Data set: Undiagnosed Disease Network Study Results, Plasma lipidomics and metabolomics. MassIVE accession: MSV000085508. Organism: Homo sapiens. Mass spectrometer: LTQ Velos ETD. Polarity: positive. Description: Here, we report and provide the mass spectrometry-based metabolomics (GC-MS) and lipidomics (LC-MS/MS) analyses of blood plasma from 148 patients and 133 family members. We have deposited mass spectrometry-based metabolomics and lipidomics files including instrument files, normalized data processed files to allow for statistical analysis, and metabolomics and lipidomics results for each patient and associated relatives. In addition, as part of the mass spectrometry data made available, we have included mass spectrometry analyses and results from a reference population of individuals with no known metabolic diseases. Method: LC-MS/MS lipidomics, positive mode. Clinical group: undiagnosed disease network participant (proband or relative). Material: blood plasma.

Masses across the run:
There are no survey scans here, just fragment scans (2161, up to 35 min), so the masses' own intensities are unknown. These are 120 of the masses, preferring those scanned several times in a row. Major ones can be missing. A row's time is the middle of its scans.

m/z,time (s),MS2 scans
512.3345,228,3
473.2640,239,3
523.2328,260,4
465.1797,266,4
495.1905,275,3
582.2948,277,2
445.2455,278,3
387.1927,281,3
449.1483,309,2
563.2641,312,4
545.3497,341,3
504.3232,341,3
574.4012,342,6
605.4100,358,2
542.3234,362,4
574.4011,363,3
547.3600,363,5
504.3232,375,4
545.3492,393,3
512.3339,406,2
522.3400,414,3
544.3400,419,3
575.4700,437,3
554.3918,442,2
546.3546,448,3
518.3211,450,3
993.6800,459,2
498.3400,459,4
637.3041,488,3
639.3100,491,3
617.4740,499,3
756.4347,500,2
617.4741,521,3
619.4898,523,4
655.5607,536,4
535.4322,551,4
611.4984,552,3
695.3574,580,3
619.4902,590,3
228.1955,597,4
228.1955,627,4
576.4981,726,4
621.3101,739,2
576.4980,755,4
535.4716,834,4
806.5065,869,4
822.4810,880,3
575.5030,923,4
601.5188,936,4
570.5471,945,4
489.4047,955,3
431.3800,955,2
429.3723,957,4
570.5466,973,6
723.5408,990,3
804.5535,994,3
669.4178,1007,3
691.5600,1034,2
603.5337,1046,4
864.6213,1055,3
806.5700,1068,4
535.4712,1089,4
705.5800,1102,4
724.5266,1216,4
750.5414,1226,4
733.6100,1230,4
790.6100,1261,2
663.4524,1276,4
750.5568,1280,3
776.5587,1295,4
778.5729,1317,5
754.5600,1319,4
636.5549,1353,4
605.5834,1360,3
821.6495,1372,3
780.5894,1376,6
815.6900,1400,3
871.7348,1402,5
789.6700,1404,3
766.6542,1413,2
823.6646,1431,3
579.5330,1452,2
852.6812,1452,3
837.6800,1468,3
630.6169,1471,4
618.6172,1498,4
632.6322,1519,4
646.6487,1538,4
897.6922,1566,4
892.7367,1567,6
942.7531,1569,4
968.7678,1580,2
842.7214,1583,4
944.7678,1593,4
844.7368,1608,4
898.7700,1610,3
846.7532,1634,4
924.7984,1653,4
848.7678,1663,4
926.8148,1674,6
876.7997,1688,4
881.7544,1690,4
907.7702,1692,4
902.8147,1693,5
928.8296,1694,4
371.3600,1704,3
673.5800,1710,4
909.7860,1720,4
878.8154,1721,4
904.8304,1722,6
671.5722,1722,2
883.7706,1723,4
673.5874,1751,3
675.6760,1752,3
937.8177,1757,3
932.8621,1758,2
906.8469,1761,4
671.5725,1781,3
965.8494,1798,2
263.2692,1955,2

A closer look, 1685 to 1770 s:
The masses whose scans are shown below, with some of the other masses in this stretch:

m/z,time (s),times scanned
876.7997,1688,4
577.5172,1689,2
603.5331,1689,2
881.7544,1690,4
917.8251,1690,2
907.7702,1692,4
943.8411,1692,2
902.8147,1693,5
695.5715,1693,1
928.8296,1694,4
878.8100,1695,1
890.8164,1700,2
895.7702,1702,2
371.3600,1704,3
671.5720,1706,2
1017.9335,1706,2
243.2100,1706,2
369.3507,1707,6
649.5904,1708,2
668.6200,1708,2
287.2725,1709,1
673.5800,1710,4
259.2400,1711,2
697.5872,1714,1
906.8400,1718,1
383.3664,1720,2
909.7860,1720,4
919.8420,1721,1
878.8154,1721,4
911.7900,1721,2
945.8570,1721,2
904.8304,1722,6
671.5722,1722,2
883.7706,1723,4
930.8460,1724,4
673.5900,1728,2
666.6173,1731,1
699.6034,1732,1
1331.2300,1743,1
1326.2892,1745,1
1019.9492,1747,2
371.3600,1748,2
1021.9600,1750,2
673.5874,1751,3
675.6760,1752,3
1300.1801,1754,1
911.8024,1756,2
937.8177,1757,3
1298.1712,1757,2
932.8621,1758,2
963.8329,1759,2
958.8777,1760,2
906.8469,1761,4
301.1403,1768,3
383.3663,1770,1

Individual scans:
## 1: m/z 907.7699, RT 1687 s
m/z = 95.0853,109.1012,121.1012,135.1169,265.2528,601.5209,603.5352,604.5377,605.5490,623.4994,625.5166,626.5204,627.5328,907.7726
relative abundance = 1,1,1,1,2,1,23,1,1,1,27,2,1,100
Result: [M+Na]+ of C57H104O6. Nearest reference: TG 54:3; the fit is partial. Sum composition; the individual chains are not resolved.
Fragment ions: 95.0853 = C7H11+; 109.1012 = C8H13+; 121.1012 = C9H13+; 135.1169 = C10H15+; 265.2528 = C18H33O+; 603.5352 = C39H71O4+; 907.7726 = C57H104NaO6+ precursor

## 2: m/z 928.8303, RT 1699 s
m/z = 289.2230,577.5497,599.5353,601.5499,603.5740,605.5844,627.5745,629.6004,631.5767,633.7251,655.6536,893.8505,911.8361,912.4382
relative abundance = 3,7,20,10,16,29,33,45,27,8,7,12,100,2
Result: Tentative composition C59H110NO6+.

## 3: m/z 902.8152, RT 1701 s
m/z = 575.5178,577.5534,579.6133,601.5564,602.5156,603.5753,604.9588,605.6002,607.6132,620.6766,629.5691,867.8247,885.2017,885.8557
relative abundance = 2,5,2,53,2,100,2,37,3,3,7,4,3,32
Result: This mass peaks at the same time as that of scan 1, and together they fit one molecule, C57H104O6, as [M+Na]+ there and [M+NH4]+ here. That would make the ion C57H108NO6+.

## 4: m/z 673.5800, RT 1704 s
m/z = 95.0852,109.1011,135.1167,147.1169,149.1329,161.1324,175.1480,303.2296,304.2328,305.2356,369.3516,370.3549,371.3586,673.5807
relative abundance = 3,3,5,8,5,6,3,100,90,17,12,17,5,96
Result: Tentative composition C45H76NaO2+. The selected precursor is its M+2 isotope peak.

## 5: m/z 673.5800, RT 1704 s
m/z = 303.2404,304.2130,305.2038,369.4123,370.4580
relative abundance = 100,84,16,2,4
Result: Tentative composition C45H76NaO2+. The selected precursor is its M+2 isotope peak.

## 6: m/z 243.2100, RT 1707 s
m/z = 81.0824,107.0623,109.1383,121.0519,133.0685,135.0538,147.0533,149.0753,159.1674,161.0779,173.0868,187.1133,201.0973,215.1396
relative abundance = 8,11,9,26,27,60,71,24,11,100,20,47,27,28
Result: The ion is C18H27+. A better scan would help confirm this. Much of the strong signal is not assigned to this ion.

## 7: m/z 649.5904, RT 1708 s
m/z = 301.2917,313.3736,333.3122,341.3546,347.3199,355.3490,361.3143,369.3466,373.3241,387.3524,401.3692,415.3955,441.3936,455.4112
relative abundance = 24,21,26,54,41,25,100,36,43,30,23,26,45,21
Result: Tentative composition C45H77O2+. Much of the strong signal is not assigned to this ion.

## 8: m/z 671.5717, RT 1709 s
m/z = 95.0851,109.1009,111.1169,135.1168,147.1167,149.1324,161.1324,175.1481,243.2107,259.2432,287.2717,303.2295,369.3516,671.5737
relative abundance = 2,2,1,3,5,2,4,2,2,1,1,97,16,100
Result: A weak lead: CE 18:2, C45H76O2, [M+Na]+.
Fragment ions: 147.1167 = C11H15+; 161.1324 = C12H17+; 303.2295 = C18H32NaO2+; 369.3516 = C27H45+; 671.5737 = C45H76NaO2+ precursor

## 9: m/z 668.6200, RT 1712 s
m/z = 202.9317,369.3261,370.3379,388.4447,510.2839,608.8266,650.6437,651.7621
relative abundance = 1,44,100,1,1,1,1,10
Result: Tentative composition C41H82NO5+. A better scan would help confirm this. Much of the strong signal is not assigned to this ion.

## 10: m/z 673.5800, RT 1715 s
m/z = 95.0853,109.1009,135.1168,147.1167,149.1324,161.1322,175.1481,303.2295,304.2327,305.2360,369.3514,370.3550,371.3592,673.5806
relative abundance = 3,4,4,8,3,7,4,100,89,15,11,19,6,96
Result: Tentative composition C45H76NaO2+. The selected precursor is its M+2 isotope peak.

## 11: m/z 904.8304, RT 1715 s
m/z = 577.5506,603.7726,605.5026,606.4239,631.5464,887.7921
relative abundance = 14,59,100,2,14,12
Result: Tentative composition C57H110NO6+.
Fragment ions: 605.5026 = C37H67NO5+•

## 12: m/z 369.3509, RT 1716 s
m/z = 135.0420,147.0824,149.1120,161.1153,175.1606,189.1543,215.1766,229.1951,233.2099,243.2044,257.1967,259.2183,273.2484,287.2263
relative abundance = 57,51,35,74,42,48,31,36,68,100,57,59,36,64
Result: The ion is C27H45+. A better scan would help confirm this. Much of the strong signal is not assigned to this ion.

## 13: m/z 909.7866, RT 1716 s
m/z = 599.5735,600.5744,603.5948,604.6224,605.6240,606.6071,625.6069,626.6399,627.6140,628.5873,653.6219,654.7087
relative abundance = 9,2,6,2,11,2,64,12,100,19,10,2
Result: The ion is C57H106NaO6+. A better scan would help confirm this.

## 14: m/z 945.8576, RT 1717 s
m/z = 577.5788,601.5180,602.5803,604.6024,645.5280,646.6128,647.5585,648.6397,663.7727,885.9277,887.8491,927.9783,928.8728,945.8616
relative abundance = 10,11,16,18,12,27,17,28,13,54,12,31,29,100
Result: Tentative composition C59H113N2O6+. Another ion of the same compound would help confirm this.

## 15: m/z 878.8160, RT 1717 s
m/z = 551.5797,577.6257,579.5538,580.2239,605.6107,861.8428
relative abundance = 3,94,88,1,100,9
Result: Tentative composition C55H108NO6+.
Fragment ions: 577.6257 = C40H81O+

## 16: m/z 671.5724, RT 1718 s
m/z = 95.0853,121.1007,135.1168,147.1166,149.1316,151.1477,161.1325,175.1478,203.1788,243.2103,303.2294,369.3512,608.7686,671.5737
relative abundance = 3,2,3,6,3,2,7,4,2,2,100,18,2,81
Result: A weak lead: CE 18:2, C45H76O2, [M+Na]+.
Fragment ions: 147.1166 = C11H15+; 161.1325 = C12H17+; 303.2294 = C18H32NaO2+; 369.3512 = C27H45+; 671.5737 = C45H76NaO2+ precursor

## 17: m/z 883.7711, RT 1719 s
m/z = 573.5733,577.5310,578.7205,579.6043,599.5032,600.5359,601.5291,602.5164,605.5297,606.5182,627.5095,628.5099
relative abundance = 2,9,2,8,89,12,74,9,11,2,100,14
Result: Tentative composition C55H104NaO6+. A better scan would help confirm this.

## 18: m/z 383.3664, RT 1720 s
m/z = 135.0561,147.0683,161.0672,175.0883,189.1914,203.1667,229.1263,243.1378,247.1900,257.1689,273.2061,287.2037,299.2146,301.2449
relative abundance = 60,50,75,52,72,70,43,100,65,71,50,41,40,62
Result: The ion is C28H47+. A better scan would help confirm this. Much of the strong signal is not assigned to this ion.

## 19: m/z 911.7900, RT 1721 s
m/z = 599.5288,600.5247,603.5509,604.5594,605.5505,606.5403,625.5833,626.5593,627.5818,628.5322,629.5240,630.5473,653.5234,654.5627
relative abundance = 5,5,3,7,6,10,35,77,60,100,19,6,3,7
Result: Tentative composition C57H106NaO6+. The selected precursor is its M+2 isotope peak.

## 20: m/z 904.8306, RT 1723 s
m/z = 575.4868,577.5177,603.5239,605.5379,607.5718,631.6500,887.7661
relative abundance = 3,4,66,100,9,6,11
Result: Tentative composition C57H110NO6+.
Fragment ions: 603.5239 = C38H69NO4+•; 605.5379 = C38H71NO4+•

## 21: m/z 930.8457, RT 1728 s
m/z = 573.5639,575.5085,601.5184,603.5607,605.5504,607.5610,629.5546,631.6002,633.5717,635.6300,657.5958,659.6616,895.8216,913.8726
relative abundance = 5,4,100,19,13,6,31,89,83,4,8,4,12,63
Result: C59H112NO6+; most likely C59H108O6 as [M+NH4]+. No structure assigned.
Fragment ions: 601.5184 = C39H69O4+; 603.5607 = C39H73NO3+•; 605.5504 = C39H73O4+; 631.6002 = C42H79O3+

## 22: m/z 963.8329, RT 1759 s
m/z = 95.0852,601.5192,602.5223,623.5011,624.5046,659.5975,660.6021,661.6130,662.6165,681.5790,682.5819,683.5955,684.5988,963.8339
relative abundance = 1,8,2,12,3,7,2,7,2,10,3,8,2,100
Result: Tentative composition C61H112NaO6+.
Fragment ions: 95.0852 = C7H11+; 601.5192 = C39H69O4+; 623.5011 = C39H68NaO4+; 659.5975 = C43H79O4+; 963.8339 = C61H112NaO6+ precursor

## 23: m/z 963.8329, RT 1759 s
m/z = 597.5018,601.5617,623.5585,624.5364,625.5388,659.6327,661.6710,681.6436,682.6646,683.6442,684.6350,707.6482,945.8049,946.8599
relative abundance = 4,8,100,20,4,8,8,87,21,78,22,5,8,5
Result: Tentative composition C61H112NaO6+.
Fragment ions: 682.6646 = C47H86O2+•

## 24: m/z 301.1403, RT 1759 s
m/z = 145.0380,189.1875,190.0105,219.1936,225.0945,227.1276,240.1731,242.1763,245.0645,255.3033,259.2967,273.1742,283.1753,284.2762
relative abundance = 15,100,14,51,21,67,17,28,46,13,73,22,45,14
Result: Tentative composition C16H22NaO4+. A better scan would help confirm this.

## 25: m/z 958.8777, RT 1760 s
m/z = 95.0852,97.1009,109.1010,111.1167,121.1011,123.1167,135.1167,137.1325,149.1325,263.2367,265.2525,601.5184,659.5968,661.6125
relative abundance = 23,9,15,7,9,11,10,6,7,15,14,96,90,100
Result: Level 3: TG 58:3 | C61H112O6 | [M+NH4]+. Sum composition; the individual chains are not resolved.
Fragment ions: 95.0852 = C7H11+; 97.1009 = C7H13+; 109.1010 = C8H13+; 111.1167 = C8H15+; 121.1011 = C9H13+; 123.1167 = C9H15+; 135.1167 = C10H15+; 137.1325 = C10H17+; 149.1325 = C11H17+; 263.2367 = C18H31O+; 265.2525 = C18H33O+; 601.5184 = C39H69O4+; 659.5968 = C43H79O4+; 661.6125 = C43H81O4+

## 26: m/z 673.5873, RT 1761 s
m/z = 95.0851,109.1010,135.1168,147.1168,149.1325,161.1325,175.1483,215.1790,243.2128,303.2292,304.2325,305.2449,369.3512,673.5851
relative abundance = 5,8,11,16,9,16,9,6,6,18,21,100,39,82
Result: A weak lead: CE 18:1, C45H78O2, [M+Na]+.
Fragment ions: 95.0851 = C7H11+; 109.1010 = C8H13+; 135.1168 = C10H15+; 147.1168 = C11H15+; 149.1325 = C11H17+; 161.1325 = C12H17+; 175.1483 = C13H19+; 215.1790 = C16H23+; 303.2292 = C18H32NaO2+; 305.2449 = C18H34NaO2+; 369.3512 = C27H45+; 673.5851 = C45H78NaO2+ precursor

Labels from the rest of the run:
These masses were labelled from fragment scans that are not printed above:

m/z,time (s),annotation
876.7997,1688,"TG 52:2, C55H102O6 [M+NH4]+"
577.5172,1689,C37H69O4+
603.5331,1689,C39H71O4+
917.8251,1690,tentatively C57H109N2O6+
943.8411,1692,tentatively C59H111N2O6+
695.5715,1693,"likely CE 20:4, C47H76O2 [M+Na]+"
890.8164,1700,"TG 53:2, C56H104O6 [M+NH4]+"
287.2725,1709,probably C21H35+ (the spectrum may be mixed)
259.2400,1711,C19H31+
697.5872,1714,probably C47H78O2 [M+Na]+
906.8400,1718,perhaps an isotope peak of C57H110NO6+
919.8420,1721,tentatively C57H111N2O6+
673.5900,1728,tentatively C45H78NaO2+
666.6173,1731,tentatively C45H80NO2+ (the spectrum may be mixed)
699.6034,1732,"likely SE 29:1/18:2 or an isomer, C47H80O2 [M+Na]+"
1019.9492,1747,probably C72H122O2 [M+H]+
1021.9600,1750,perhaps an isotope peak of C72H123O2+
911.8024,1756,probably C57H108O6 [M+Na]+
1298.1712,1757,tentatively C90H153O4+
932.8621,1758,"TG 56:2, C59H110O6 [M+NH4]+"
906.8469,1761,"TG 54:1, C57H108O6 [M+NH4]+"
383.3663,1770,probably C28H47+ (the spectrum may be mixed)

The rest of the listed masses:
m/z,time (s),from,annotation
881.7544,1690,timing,probably [M+Na]+ of the molecule that gives 876.7997 (TG 52:2)
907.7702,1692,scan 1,"tentatively TG 54:3 or an isomer, C57H104O6 [M+Na]+"
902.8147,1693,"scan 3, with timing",probably [M+NH4]+ of the molecule that gives 907.7702 (tentatively TG 54:3 or an isomer)
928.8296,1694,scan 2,tentatively C59H110NO6+
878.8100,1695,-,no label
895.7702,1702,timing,probably [M+Na]+ of the molecule that gives 890.8164 (TG 53:2)
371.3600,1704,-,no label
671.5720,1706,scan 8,"tentatively CE 18:2, C45H76O2 [M+Na]+"
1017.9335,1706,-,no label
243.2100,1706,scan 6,probably C18H27+ (the spectrum may be mixed)
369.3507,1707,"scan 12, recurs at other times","probably C27H45+ (the spectrum may be mixed) (perhaps background, or a peak's tail)"
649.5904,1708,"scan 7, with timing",probably [M+H]+ of the molecule that gives 671.5720 (tentatively CE 18:2)
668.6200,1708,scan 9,tentatively C41H82NO5+ (the spectrum may be mixed)
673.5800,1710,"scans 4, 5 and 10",perhaps an isotope peak of C45H76NaO2+
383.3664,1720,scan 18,probably C28H47+ (the spectrum may be mixed)
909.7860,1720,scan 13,probably C57H106NaO6+
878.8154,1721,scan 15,tentatively C55H108NO6+
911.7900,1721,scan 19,perhaps an isotope peak of C57H106NaO6+
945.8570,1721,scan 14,tentatively C59H113N2O6+
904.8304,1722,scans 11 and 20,tentatively C57H110NO6+
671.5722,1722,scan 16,"tentatively CE 18:2, C45H76O2 [M+Na]+"
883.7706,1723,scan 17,tentatively C55H104NaO6+
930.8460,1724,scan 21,probably C59H108O6 [M+NH4]+
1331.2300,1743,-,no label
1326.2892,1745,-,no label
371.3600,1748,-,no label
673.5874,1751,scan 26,"tentatively CE 18:1, C45H78O2 [M+Na]+"
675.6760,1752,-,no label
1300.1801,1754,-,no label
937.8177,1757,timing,probably [M+Na]+ of the molecule that gives 932.8621 (TG 56:2)
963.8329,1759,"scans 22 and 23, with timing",probably [M+Na]+ of the molecule that gives 958.8777 (TG 58:3)
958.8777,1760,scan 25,"TG 58:3, C61H112O6 [M+NH4]+"
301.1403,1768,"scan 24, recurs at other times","tentatively C16H22NaO4+ (perhaps background, or a peak's tail)"

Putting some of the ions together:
- At 1688 s, 2 masses probably come from one molecule, TG 52:2 (C55H102O6): 876.7997 [M+NH4]+ and 881.7544 [M+Na]+.
- At 1692 s, 2 masses probably come from one molecule, tentatively TG 54:3 or an isomer (C57H104O6): 907.7702 [M+Na]+ and 902.8147 [M+NH4]+.
- At 1700 s, 2 masses probably come from one molecule, TG 53:2 (C56H104O6): 890.8164 [M+NH4]+ and 895.7702 [M+Na]+.
- At 1706 s, 2 masses probably come from one molecule, tentatively CE 18:2 (C45H76O2): 671.5720 [M+Na]+ and 649.5904 [M+H]+.
- At 1758 s, 2 masses probably come from one molecule, TG 56:2 (C59H110O6): 932.8621 [M+NH4]+ and 937.8177 [M+Na]+.
- At 1760 s, 2 masses probably come from one molecule, TG 58:3 (C61H112O6): 958.8777 [M+NH4]+ and 963.8329 [M+Na]+.